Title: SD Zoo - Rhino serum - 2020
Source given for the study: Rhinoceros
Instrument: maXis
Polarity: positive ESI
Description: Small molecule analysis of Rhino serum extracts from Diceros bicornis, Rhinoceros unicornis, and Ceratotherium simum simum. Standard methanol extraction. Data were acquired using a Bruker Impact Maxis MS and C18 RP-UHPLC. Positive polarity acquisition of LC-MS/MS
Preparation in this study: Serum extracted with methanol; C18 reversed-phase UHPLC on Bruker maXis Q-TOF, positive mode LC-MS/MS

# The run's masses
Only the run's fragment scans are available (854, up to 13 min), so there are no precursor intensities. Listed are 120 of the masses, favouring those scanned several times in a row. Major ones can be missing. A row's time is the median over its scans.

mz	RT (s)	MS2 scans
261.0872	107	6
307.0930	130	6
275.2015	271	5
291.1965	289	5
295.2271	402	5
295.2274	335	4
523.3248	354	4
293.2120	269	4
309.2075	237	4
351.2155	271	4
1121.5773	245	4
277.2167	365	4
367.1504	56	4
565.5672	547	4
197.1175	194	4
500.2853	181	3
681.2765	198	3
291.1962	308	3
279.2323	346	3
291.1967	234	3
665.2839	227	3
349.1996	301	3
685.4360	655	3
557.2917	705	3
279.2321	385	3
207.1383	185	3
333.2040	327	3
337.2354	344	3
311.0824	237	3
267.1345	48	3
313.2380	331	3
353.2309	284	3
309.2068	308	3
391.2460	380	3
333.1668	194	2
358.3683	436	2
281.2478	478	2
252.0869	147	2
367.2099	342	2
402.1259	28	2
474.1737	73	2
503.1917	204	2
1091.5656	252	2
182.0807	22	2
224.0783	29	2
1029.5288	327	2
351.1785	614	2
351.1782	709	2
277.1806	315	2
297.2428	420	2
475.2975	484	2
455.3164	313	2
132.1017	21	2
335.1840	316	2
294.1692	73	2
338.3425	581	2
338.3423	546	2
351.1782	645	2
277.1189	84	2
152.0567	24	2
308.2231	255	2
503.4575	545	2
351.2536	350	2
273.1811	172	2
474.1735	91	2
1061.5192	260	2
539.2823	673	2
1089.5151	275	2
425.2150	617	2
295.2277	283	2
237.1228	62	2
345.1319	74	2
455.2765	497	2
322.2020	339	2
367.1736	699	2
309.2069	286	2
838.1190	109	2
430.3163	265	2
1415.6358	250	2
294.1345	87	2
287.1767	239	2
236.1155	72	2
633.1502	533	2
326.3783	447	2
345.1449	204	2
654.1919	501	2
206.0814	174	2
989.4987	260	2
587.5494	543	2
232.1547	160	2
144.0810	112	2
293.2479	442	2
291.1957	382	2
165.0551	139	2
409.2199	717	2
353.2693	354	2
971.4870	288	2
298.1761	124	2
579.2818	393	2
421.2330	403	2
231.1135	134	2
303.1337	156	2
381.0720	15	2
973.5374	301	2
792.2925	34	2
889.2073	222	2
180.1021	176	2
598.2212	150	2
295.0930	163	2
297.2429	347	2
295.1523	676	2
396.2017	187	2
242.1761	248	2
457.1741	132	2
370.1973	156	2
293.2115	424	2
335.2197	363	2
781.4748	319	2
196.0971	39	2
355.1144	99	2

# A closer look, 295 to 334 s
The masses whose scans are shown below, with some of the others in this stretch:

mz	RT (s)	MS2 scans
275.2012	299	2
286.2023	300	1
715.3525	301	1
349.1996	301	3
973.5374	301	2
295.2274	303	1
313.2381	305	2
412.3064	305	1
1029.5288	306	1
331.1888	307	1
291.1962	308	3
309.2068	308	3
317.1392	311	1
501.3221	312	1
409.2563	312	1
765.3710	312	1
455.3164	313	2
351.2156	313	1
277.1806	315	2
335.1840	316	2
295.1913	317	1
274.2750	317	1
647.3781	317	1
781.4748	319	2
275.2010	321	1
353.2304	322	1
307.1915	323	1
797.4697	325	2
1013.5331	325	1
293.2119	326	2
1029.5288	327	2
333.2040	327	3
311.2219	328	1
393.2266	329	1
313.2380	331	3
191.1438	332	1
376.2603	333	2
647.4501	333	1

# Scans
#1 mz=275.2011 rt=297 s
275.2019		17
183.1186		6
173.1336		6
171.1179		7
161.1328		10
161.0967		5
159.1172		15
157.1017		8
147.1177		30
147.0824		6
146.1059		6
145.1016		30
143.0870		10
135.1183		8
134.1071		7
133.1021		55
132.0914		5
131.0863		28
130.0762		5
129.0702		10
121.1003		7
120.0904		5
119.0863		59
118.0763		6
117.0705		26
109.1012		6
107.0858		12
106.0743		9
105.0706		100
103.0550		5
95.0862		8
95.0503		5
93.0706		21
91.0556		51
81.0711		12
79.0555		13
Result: The ion is C18H27O2+. Class: Fatty Acyls.
Annotated peaks:
79.0555 C6H7+
81.0711 C6H9+
91.0556 C7H7+
93.0706 C7H9+
95.0503 C6H7O+
95.0862 C7H11+
103.0550 C8H7+
105.0706 C8H9+
107.0858 C8H11+
109.1012 C8H13+
117.0705 C9H9+
119.0863 C9H11+
129.0702 C10H9+
131.0863 C10H11+
133.1021 C10H13+
135.1183 C10H15+
143.0870 C11H11+
145.1016 C11H13+
147.1177 C11H15+
157.1017 C12H13+
159.1172 C12H15+
161.0967 C11H13O+
161.1328 C12H17+
171.1179 C13H15+
173.1336 C13H17+
275.2019 C18H27O2+ precursor

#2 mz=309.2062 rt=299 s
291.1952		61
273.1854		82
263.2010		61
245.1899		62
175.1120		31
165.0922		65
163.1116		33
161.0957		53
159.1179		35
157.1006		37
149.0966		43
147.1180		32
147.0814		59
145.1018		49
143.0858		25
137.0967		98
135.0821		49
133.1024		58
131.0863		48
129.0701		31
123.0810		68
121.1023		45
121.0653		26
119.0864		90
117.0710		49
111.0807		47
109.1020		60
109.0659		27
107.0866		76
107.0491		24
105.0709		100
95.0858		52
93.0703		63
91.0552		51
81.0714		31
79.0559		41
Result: The ion is C18H29O4+.
Annotated peaks:
91.0552 C7H7+
93.0703 C7H9+
95.0858 C7H11+
105.0709 C8H9+
107.0491 C7H7O+
107.0866 C8H11+
109.0659 C7H9O+
109.1020 C8H13+
111.0807 C7H11O+
117.0710 C9H9+
119.0864 C9H11+
121.0653 C8H9O+
121.1023 C9H13+
123.0810 C8H11O+
129.0701 C10H9+
131.0863 C10H11+
133.1024 C10H13+
135.0821 C9H11O+
137.0967 C9H13O+
143.0858 C11H11+
145.1018 C11H13+
147.0814 C10H11O+
147.1180 C11H15+
149.0966 C10H13O+
159.1179 C12H15+
161.0957 C11H13O+
163.1116 C11H15O+
165.0922 C10H13O2+
175.1120 C12H15O+
245.1899 C17H25O+ (CH2O2 + H2O lost)
263.2010 C17H27O2+ (CH2O2 lost)
273.1854 C18H25O2+ (2 H2O lost)
291.1952 C18H27O3+ (H2O lost)

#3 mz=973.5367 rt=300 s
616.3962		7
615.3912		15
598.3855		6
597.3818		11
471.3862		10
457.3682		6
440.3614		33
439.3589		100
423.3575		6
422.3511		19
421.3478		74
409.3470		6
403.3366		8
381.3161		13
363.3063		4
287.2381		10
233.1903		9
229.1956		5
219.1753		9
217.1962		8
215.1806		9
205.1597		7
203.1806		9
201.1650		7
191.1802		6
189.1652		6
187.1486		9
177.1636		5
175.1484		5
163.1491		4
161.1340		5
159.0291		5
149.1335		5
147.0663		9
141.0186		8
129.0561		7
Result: Ion C49H81O19+, likely [M+H]+ of C49H80O19; structure open. Class: Organooxygen compounds.
Annotated peaks:
129.0561 C6H9O3+
141.0186 C6H5O4+
147.0663 C6H11O4+
149.1335 C11H17+
159.0291 C6H7O5+
161.1340 C12H17+
163.1491 C12H19+
175.1484 C13H19+
177.1636 C13H21+
187.1486 C14H19+
189.1652 C14H21+
191.1802 C14H23+
201.1650 C15H21+
203.1806 C15H23+
205.1597 C14H21O+
215.1806 C16H23+
217.1962 C16H25+
219.1753 C15H23O+
229.1956 C17H25+
233.1903 C16H25O+
287.2381 C20H31O+
363.3063 C27H39+
381.3161 C27H41O+
403.3366 C30H43+
409.3470 C29H45O+
421.3478 C30H45O+
439.3589 C30H47O2+
457.3682 C30H49O3+
471.3862 C31H51O3+
597.3818 C36H53O7+
615.3912 C36H55O8+

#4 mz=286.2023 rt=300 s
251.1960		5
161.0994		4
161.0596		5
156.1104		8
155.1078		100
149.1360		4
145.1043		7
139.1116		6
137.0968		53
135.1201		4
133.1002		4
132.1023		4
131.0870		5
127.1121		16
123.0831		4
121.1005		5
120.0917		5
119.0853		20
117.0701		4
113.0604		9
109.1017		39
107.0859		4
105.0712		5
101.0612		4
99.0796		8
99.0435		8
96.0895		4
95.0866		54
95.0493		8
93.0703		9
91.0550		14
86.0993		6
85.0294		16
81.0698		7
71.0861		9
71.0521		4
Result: The ion is C15H28NO4+. Class: Carboxylic acids and derivatives.
Annotated peaks:
71.0861 C5H11+
81.0698 C6H9+
85.0294 C4H5O2+
91.0550 C7H7+
93.0703 C7H9+
95.0493 C6H7O+
95.0866 C7H11+
99.0435 C5H7O2+
105.0712 C8H9+
107.0859 C8H11+
109.1017 C8H13+
113.0604 C6H9O2+
117.0701 C9H9+
119.0853 C9H11+
127.1121 C8H15O+
131.0870 C10H11+
137.0968 C9H13O+
139.1116 C9H15O+
155.1078 C9H15O2+

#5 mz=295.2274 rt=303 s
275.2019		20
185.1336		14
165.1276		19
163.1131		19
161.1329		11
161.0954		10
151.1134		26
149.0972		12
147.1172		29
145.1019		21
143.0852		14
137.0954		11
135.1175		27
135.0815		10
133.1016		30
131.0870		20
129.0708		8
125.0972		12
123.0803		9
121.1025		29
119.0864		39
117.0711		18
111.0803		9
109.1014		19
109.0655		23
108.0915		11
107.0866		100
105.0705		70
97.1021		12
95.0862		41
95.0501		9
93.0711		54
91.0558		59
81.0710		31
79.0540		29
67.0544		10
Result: The ion is C18H31O3+.
Annotated peaks:
67.0544 C5H7+
79.0540 C6H7+
81.0710 C6H9+
93.0711 C7H9+
95.0501 C6H7O+
95.0862 C7H11+
97.1021 C7H13+
105.0705 C8H9+
107.0866 C8H11+
109.0655 C7H9O+
109.1014 C8H13+
111.0803 C7H11O+
117.0711 C9H9+
119.0864 C9H11+
121.1025 C9H13+
123.0803 C8H11O+
125.0972 C8H13O+
129.0708 C10H9+
131.0870 C10H11+
133.1016 C10H13+
135.0815 C9H11O+
135.1175 C10H15+
143.0852 C11H11+
145.1019 C11H13+
147.1172 C11H15+
149.0972 C10H13O+
151.1134 C10H15O+
161.1329 C12H17+
163.1131 C11H15O+
165.1276 C11H17O+

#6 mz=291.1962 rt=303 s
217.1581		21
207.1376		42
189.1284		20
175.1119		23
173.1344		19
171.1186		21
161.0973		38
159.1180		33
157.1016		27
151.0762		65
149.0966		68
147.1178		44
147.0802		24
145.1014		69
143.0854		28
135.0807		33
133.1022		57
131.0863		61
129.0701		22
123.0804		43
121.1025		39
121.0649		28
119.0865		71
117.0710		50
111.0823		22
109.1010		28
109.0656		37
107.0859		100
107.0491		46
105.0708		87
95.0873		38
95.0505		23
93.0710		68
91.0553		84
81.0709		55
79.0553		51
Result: The ion is C18H27O3+.
Ranked candidates for C18H26O3 [M+H]+:
22% CCC=CC=C1C(=O)C=CC1CCCCCCCC(=O)O
78% other
Annotated peaks:
79.0553 C6H7+
81.0709 C6H9+
91.0553 C7H7+
93.0710 C7H9+
95.0505 C6H7O+
105.0708 C8H9+
107.0491 C7H7O+
107.0859 C8H11+
109.0656 C7H9O+
109.1010 C8H13+
117.0710 C9H9+
119.0865 C9H11+
121.0649 C8H9O+
121.1025 C9H13+
123.0804 C8H11O+
129.0701 C10H9+
131.0863 C10H11+
133.1022 C10H13+
135.0807 C9H11O+
143.0854 C11H11+
145.1014 C11H13+
147.0802 C10H11O+
147.1178 C11H15+
149.0966 C10H13O+
151.0762 C9H11O2+
157.1016 C12H13+
159.1180 C12H15+
161.0973 C11H13O+
171.1186 C13H15+
173.1344 C13H17+
175.1119 C12H15O+
189.1284 C13H17O+
207.1376 C13H19O2+ (C5H8O lost)

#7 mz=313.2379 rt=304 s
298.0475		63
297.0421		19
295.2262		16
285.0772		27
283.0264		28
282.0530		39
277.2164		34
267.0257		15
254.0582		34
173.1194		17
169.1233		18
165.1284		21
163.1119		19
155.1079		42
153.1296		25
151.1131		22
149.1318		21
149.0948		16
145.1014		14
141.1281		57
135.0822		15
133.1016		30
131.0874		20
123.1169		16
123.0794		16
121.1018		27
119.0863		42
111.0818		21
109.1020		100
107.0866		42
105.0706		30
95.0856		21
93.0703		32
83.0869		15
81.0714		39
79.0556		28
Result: The ion is C18H33O4+.
Annotated peaks:
79.0556 C6H7+
83.0869 C6H11+
93.0703 C7H9+
95.0856 C7H11+
105.0706 C8H9+
107.0866 C8H11+
109.1020 C8H13+
111.0818 C7H11O+
119.0863 C9H11+
121.1018 C9H13+
123.1169 C9H15+
133.1016 C10H13+
141.1281 C9H17O+
145.1014 C11H13+
151.1131 C10H15O+
155.1079 C9H15O2+
163.1119 C11H15O+
165.1284 C11H17O+
169.1233 C10H17O2+
277.2164 C18H29O2+ (2 H2O lost)
295.2262 C18H31O3+ (H2O lost)

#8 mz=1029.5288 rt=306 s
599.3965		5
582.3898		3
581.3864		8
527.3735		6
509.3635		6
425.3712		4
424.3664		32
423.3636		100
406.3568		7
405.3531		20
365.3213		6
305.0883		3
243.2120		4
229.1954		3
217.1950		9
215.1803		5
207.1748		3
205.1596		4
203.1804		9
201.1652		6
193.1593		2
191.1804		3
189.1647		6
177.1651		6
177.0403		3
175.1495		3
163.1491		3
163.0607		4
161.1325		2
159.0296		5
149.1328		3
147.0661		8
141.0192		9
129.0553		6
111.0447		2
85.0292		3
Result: Pisumsaponin I, CC1OC(OC2C(OC3C(OC4CCC5(C)C(CCC6(C)C5CC=C5C7CC(C)(C)CC(OC(=O)CC(=O)O)C7(C)CCC56C)C4(C)CO)OC(C(=O)O)C(O)C3O)OC(CO)C(O)C2O)C(O)C(O)C1O or a close isomer (C51H80O21, [M+H]+). Class: Prenol lipids.
Annotated peaks:
129.0553 C6H9O3+
141.0192 C6H5O4+
147.0661 C6H11O4+
159.0296 C6H7O5+
177.1651 C13H21+
189.1647 C14H21+
201.1652 C15H21+
203.1804 C15H23+
215.1803 C16H23+
217.1950 C16H25+
365.3213 C27H41+
405.3531 C30H45+
423.3636 C30H47O+
509.3635 C33H49O4+
581.3864 C36H53O6+
599.3965 C36H55O7+

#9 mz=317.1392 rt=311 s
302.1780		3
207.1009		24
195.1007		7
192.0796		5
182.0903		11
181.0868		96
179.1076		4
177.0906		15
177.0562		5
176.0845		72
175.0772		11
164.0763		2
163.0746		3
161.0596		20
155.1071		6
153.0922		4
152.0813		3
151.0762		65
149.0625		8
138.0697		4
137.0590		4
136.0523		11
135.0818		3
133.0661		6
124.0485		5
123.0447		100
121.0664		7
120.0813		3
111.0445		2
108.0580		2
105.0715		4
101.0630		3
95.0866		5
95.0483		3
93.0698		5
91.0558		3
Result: Ion C18H21O5+, likely [M+H]+ of C18H20O5; structure open.
Ranked candidates for C18H20O5 [M+H]+:
36% 7-Hydroxy-2',4',5'-trimethoxyisoflavan, COc1cc(OC)c(C2COc3cc(O)ccc3C2)cc1OC
15% COc1ccc(C2COc3cc(O)ccc3C2)c(OC)c1OC
49% other
Annotated peaks:
93.0698 C7H9+
95.0866 C7H11+
121.0664 C8H9O+
123.0447 C7H7O2+
133.0661 C9H9O+
136.0523 C8H8O2+•
151.0762 C9H11O2+
153.0922 C9H13O2+
155.1071 C9H15O2+
161.0596 C10H9O2+
175.0772 C11H11O2+
176.0845 C11H12O2+•
177.0562 C10H9O3+
181.0868 C10H13O3+

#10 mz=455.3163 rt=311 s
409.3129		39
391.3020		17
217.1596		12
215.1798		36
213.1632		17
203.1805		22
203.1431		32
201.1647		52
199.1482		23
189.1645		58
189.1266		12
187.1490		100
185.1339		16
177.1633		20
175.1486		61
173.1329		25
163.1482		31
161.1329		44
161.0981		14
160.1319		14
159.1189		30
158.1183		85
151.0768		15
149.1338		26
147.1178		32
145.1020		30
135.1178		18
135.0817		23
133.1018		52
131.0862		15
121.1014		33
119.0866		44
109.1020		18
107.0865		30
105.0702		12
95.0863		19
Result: The ion is C29H43O4+.
Annotated peaks:
95.0863 C7H11+
105.0702 C8H9+
107.0865 C8H11+
109.1020 C8H13+
119.0866 C9H11+
121.1014 C9H13+
131.0862 C10H11+
133.1018 C10H13+
135.0817 C9H11O+
135.1178 C10H15+
145.1020 C11H13+
147.1178 C11H15+
149.1338 C11H17+
151.0768 C9H11O2+
161.1329 C12H17+
163.1482 C12H19+
173.1329 C13H17+
175.1486 C13H19+
177.1633 C13H21+
185.1339 C14H17+
187.1490 C14H19+
189.1645 C14H21+
199.1482 C15H19+
201.1647 C15H21+
203.1431 C14H19O+
203.1805 C15H23+
215.1798 C16H23+
217.1596 C15H21O+
391.3020 C28H39O+ (CH2O2 + H2O lost)
409.3129 C28H41O2+ (CH2O2 lost)

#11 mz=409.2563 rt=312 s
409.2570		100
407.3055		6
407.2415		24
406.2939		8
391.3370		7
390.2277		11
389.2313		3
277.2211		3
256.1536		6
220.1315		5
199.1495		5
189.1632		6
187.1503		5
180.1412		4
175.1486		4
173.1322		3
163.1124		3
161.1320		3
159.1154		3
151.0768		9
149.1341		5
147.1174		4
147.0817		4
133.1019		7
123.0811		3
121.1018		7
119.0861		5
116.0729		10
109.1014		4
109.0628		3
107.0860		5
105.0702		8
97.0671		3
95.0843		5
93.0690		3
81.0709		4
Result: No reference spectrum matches. No formula scored well. Low-mass fragments fit 149.1341 C11H17+, 147.1174 C11H15+, 133.1019 C10H13+, 121.1018 C9H13+, 119.0861 C9H11+, 109.1014 C8H13+, 107.0860 C8H11+, 105.0702 C8H9+, 81.0709 C6H9+.

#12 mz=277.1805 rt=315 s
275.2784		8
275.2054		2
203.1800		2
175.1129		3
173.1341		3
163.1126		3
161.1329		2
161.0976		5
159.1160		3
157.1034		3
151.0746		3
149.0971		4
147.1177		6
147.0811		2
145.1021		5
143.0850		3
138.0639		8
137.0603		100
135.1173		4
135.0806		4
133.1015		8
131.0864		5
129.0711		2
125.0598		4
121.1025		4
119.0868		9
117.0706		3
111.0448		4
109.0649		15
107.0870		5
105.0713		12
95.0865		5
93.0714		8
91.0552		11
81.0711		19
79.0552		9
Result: The ion is C17H25O3+.
Annotated peaks:
79.0552 C6H7+
81.0711 C6H9+
91.0552 C7H7+
95.0865 C7H11+
105.0713 C8H9+
107.0870 C8H11+
109.0649 C7H9O+
119.0868 C9H11+
131.0864 C10H11+
133.1015 C10H13+
135.1173 C10H15+
137.0603 C8H9O2+
145.1021 C11H13+
147.1177 C11H15+
161.0976 C11H13O+

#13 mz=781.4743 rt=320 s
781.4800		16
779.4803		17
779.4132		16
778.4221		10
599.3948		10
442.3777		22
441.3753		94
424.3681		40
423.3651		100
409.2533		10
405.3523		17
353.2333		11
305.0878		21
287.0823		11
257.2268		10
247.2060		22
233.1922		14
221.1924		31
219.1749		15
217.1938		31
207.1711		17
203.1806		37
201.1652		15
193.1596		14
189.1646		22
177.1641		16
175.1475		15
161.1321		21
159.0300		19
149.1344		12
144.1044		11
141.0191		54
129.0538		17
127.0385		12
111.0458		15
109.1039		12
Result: Ion C42H69O13+, likely [M+H]+ of C42H68O13; structure open. Class: Prenol lipids.
Annotated peaks:
127.0385 C6H7O3+
141.0191 C6H5O4+
159.0300 C6H7O5+
161.1321 C12H17+
177.1641 C13H21+
189.1646 C14H21+
193.1596 C13H21O+
201.1652 C15H21+
203.1806 C15H23+
219.1749 C15H23O+
221.1924 C15H25O+
233.1922 C16H25O+
247.2060 C17H27O+
257.2268 C19H29+
305.0878 C12H17O9+
353.2333 C20H33O5+
405.3523 C30H45+
409.2533 C30H33O+
423.3651 C30H47O+
441.3753 C30H49O2+
599.3948 C36H55O7+
781.4800 C42H69O13+ precursor

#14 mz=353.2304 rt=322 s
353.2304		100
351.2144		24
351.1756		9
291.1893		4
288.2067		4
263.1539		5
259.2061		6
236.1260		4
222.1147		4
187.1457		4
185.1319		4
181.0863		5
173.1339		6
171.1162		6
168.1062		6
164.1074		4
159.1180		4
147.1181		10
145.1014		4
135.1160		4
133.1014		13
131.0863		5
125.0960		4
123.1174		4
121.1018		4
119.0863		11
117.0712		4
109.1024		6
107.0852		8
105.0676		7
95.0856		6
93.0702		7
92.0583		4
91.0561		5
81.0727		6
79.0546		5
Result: Tentative composition C18H34NaO5+. Another ion of the same compound would help confirm this.
Annotated peaks:
79.0546 C6H7+
93.0702 C7H9+
95.0856 C7H11+
107.0852 C8H11+
109.1024 C8H13+
117.0712 C9H9+
119.0863 C9H11+
121.1018 C9H13+
123.1174 C9H15+
125.0960 C8H13O+
131.0863 C10H11+
133.1014 C10H13+
145.1014 C11H13+
147.1181 C11H15+
159.1180 C12H15+
173.1339 C13H17+
181.0863 C10H13O3+
353.2304 C18H34NaO5+ precursor

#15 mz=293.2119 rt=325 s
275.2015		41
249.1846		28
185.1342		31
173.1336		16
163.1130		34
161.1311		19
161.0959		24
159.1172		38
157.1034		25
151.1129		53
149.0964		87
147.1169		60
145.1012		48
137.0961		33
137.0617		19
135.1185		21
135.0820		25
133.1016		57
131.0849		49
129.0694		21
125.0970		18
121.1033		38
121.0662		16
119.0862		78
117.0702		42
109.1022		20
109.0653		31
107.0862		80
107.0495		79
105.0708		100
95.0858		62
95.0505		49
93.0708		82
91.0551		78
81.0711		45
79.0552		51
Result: Ion C18H29O3+, likely [M+H]+ of C18H28O3; structure open.
Annotated peaks:
79.0552 C6H7+
81.0711 C6H9+
91.0551 C7H7+
93.0708 C7H9+
95.0505 C6H7O+
95.0858 C7H11+
105.0708 C8H9+
107.0495 C7H7O+
107.0862 C8H11+
109.0653 C7H9O+
109.1022 C8H13+
117.0702 C9H9+
119.0862 C9H11+
121.0662 C8H9O+
125.0970 C8H13O+
129.0694 C10H9+
133.1016 C10H13+
135.0820 C9H11O+
135.1185 C10H15+
137.0961 C9H13O+
145.1012 C11H13+
147.1169 C11H15+
149.0964 C10H13O+
151.1129 C10H15O+
159.1172 C12H15+
161.0959 C11H13O+
163.1130 C11H15O+
173.1336 C13H17+
249.1846 C16H25O2+ (C2H4O lost)
275.2015 C18H27O2+ (H2O lost)

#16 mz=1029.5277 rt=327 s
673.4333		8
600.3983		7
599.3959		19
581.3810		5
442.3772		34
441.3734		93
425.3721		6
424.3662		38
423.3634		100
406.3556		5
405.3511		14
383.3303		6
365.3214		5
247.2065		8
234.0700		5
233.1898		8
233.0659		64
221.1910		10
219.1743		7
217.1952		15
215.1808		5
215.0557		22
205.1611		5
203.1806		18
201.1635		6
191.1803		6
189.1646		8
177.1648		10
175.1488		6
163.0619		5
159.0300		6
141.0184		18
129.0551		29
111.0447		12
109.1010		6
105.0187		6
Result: 3-(4'O-Malonyl)Rha(1-2)Gal(1-2)GluA-Soyasaponenol B( NMR), CC1OC(OC2C(OC3C(OC4CCC5(C)C(CCC6(C)C5CC=C5C7CC(C)(C)CC(O)C7(C)CCC56C)C4(C)CO)OC(C(=O)O)C(O)C3O)OC(CO)C(O)C2O)C(O)C(O)C1OC(=O)CC(=O)O or a close isomer (C51H80O21, [M+H]+). Class: Prenol lipids.
Ranked candidates for C51H80O21 [M+H]+:
13% 3-(4'O-Malonyl)Rha(1-2)Gal(1-2)GluA-Soyasaponenol B( NMR), CC1OC(OC2C(OC3C(OC4CCC5(C)C(CCC6(C)C5CC=C5C7CC(C)(C)CC(O)C7(C)CCC56C)C4(C)CO)OC(C(=O)O)C(O)C3O)OC(CO)C(O)C2O)C(O)C(O)C1OC(=O)CC(=O)O
4% Pisumsaponin I, CC1OC(OC2C(OC3C(OC4CCC5(C)C(CCC6(C)C5CC=C5C7CC(C)(C)CC(OC(=O)CC(=O)O)C7(C)CCC56C)C4(C)CO)OC(C(=O)O)C(O)C3O)OC(CO)C(O)C2O)C(O)C(O)C1O
83% other
Annotated peaks:
105.0187 C3H5O4+
109.1010 C8H13+
111.0447 C6H7O2+
129.0551 C6H9O3+
141.0184 C6H5O4+
159.0300 C6H7O5+
163.0619 C6H11O5+
175.1488 C13H19+
177.1648 C13H21+
189.1646 C14H21+
191.1803 C14H23+
201.1635 C15H21+
203.1806 C15H23+
215.0557 C9H11O6+
215.1808 C16H23+
217.1952 C16H25+
219.1743 C15H23O+
221.1910 C15H25O+
233.0659 C9H13O7+
233.1898 C16H25O+
247.2065 C17H27O+
365.3214 C27H41+
383.3303 C27H43O+
405.3511 C30H45+
423.3634 C30H47O+
441.3734 C30H49O2+
599.3959 C36H55O7+
673.4333 C39H61O9+

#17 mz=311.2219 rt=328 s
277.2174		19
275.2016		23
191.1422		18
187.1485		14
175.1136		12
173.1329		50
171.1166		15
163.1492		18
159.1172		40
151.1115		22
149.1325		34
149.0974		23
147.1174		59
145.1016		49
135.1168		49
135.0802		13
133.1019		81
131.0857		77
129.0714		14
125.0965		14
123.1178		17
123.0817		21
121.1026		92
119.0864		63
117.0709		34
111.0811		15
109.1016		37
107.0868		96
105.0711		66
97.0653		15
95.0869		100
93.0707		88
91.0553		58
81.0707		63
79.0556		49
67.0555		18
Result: The ion is C18H31O4+.
Annotated peaks:
67.0555 C5H7+
79.0556 C6H7+
81.0707 C6H9+
91.0553 C7H7+
93.0707 C7H9+
95.0869 C7H11+
97.0653 C6H9O+
105.0711 C8H9+
107.0868 C8H11+
109.1016 C8H13+
111.0811 C7H11O+
117.0709 C9H9+
119.0864 C9H11+
121.1026 C9H13+
123.0817 C8H11O+
123.1178 C9H15+
125.0965 C8H13O+
129.0714 C10H9+
131.0857 C10H11+
133.1019 C10H13+
135.0802 C9H11O+
135.1168 C10H15+
145.1016 C11H13+
147.1174 C11H15+
149.0974 C10H13O+
149.1325 C11H17+
151.1115 C10H15O+
159.1172 C12H15+
163.1492 C12H19+
171.1166 C13H15+
275.2016 C18H27O2+ (2 H2O lost)

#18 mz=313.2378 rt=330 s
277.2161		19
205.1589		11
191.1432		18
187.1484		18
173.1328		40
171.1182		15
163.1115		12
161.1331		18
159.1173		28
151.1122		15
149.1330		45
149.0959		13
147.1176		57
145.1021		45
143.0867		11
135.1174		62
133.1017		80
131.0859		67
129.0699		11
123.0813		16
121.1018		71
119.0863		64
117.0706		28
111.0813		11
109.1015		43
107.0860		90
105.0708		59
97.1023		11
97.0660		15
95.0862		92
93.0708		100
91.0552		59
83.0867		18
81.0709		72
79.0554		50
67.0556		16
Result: The ion is C18H33O4+.
Annotated peaks:
79.0554 C6H7+
81.0709 C6H9+
83.0867 C6H11+
91.0552 C7H7+
93.0708 C7H9+
95.0862 C7H11+
97.0660 C6H9O+
97.1023 C7H13+
105.0708 C8H9+
107.0860 C8H11+
109.1015 C8H13+
111.0813 C7H11O+
117.0706 C9H9+
119.0863 C9H11+
121.1018 C9H13+
123.0813 C8H11O+
129.0699 C10H9+
131.0859 C10H11+
133.1017 C10H13+
135.1174 C10H15+
143.0867 C11H11+
145.1021 C11H13+
147.1176 C11H15+
149.0959 C10H13O+
149.1330 C11H17+
151.1122 C10H15O+
159.1173 C12H15+
161.1331 C12H17+
163.1115 C11H15O+
171.1182 C13H15+
277.2161 C18H29O2+ (2 H2O lost)

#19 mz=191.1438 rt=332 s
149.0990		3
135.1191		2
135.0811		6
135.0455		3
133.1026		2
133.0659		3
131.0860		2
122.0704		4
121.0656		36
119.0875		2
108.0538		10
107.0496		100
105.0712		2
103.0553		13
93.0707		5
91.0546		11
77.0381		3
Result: The ion is C13H19O+.
Annotated peaks:
91.0546 C7H7+
93.0707 C7H9+ (C6H10O lost)
103.0553 C8H7+ (C5H12O lost)
107.0496 C7H7O+ (C6H12 lost)
121.0656 C8H9O+ (C5H10 lost)
135.0811 C9H11O+ (C4H8 lost)

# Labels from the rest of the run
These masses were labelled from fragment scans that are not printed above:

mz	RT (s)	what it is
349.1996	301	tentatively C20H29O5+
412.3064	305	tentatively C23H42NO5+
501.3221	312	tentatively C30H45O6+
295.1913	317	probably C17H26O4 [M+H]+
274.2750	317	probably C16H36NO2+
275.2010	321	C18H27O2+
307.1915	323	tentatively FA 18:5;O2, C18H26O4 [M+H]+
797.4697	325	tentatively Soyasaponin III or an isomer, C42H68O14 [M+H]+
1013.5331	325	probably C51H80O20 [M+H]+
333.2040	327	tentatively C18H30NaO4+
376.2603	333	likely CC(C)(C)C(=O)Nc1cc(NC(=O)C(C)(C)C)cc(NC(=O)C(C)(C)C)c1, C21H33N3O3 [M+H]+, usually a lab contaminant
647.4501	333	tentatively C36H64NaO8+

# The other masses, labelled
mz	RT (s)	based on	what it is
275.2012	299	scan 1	C18H27O2+
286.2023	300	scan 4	C15H28NO4+
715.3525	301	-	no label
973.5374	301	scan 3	probably C49H80O19 [M+H]+
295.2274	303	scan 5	C18H31O3+
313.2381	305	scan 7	C18H33O4+
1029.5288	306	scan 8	Pisumsaponin I or an isomer, C51H80O21 [M+H]+
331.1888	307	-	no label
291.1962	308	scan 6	C18H27O3+
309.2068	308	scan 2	C18H29O4+
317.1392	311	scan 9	probably C18H20O5 [M+H]+
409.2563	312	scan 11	no label
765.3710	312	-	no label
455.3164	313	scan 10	C29H43O4+
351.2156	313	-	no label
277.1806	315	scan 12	C17H25O3+
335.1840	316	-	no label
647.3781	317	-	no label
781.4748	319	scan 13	probably C42H68O13 [M+H]+
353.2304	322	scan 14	tentatively C18H34NaO5+
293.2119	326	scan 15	probably C18H28O3 [M+H]+
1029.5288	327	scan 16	3-(4'O-Malonyl)Rha(1-2)Gal(1-2)GluA-Soyasaponenol B( NMR) or an isomer, C51H80O21 [M+H]+
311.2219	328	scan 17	C18H31O4+
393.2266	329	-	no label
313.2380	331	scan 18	C18H33O4+
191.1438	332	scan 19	C13H19O+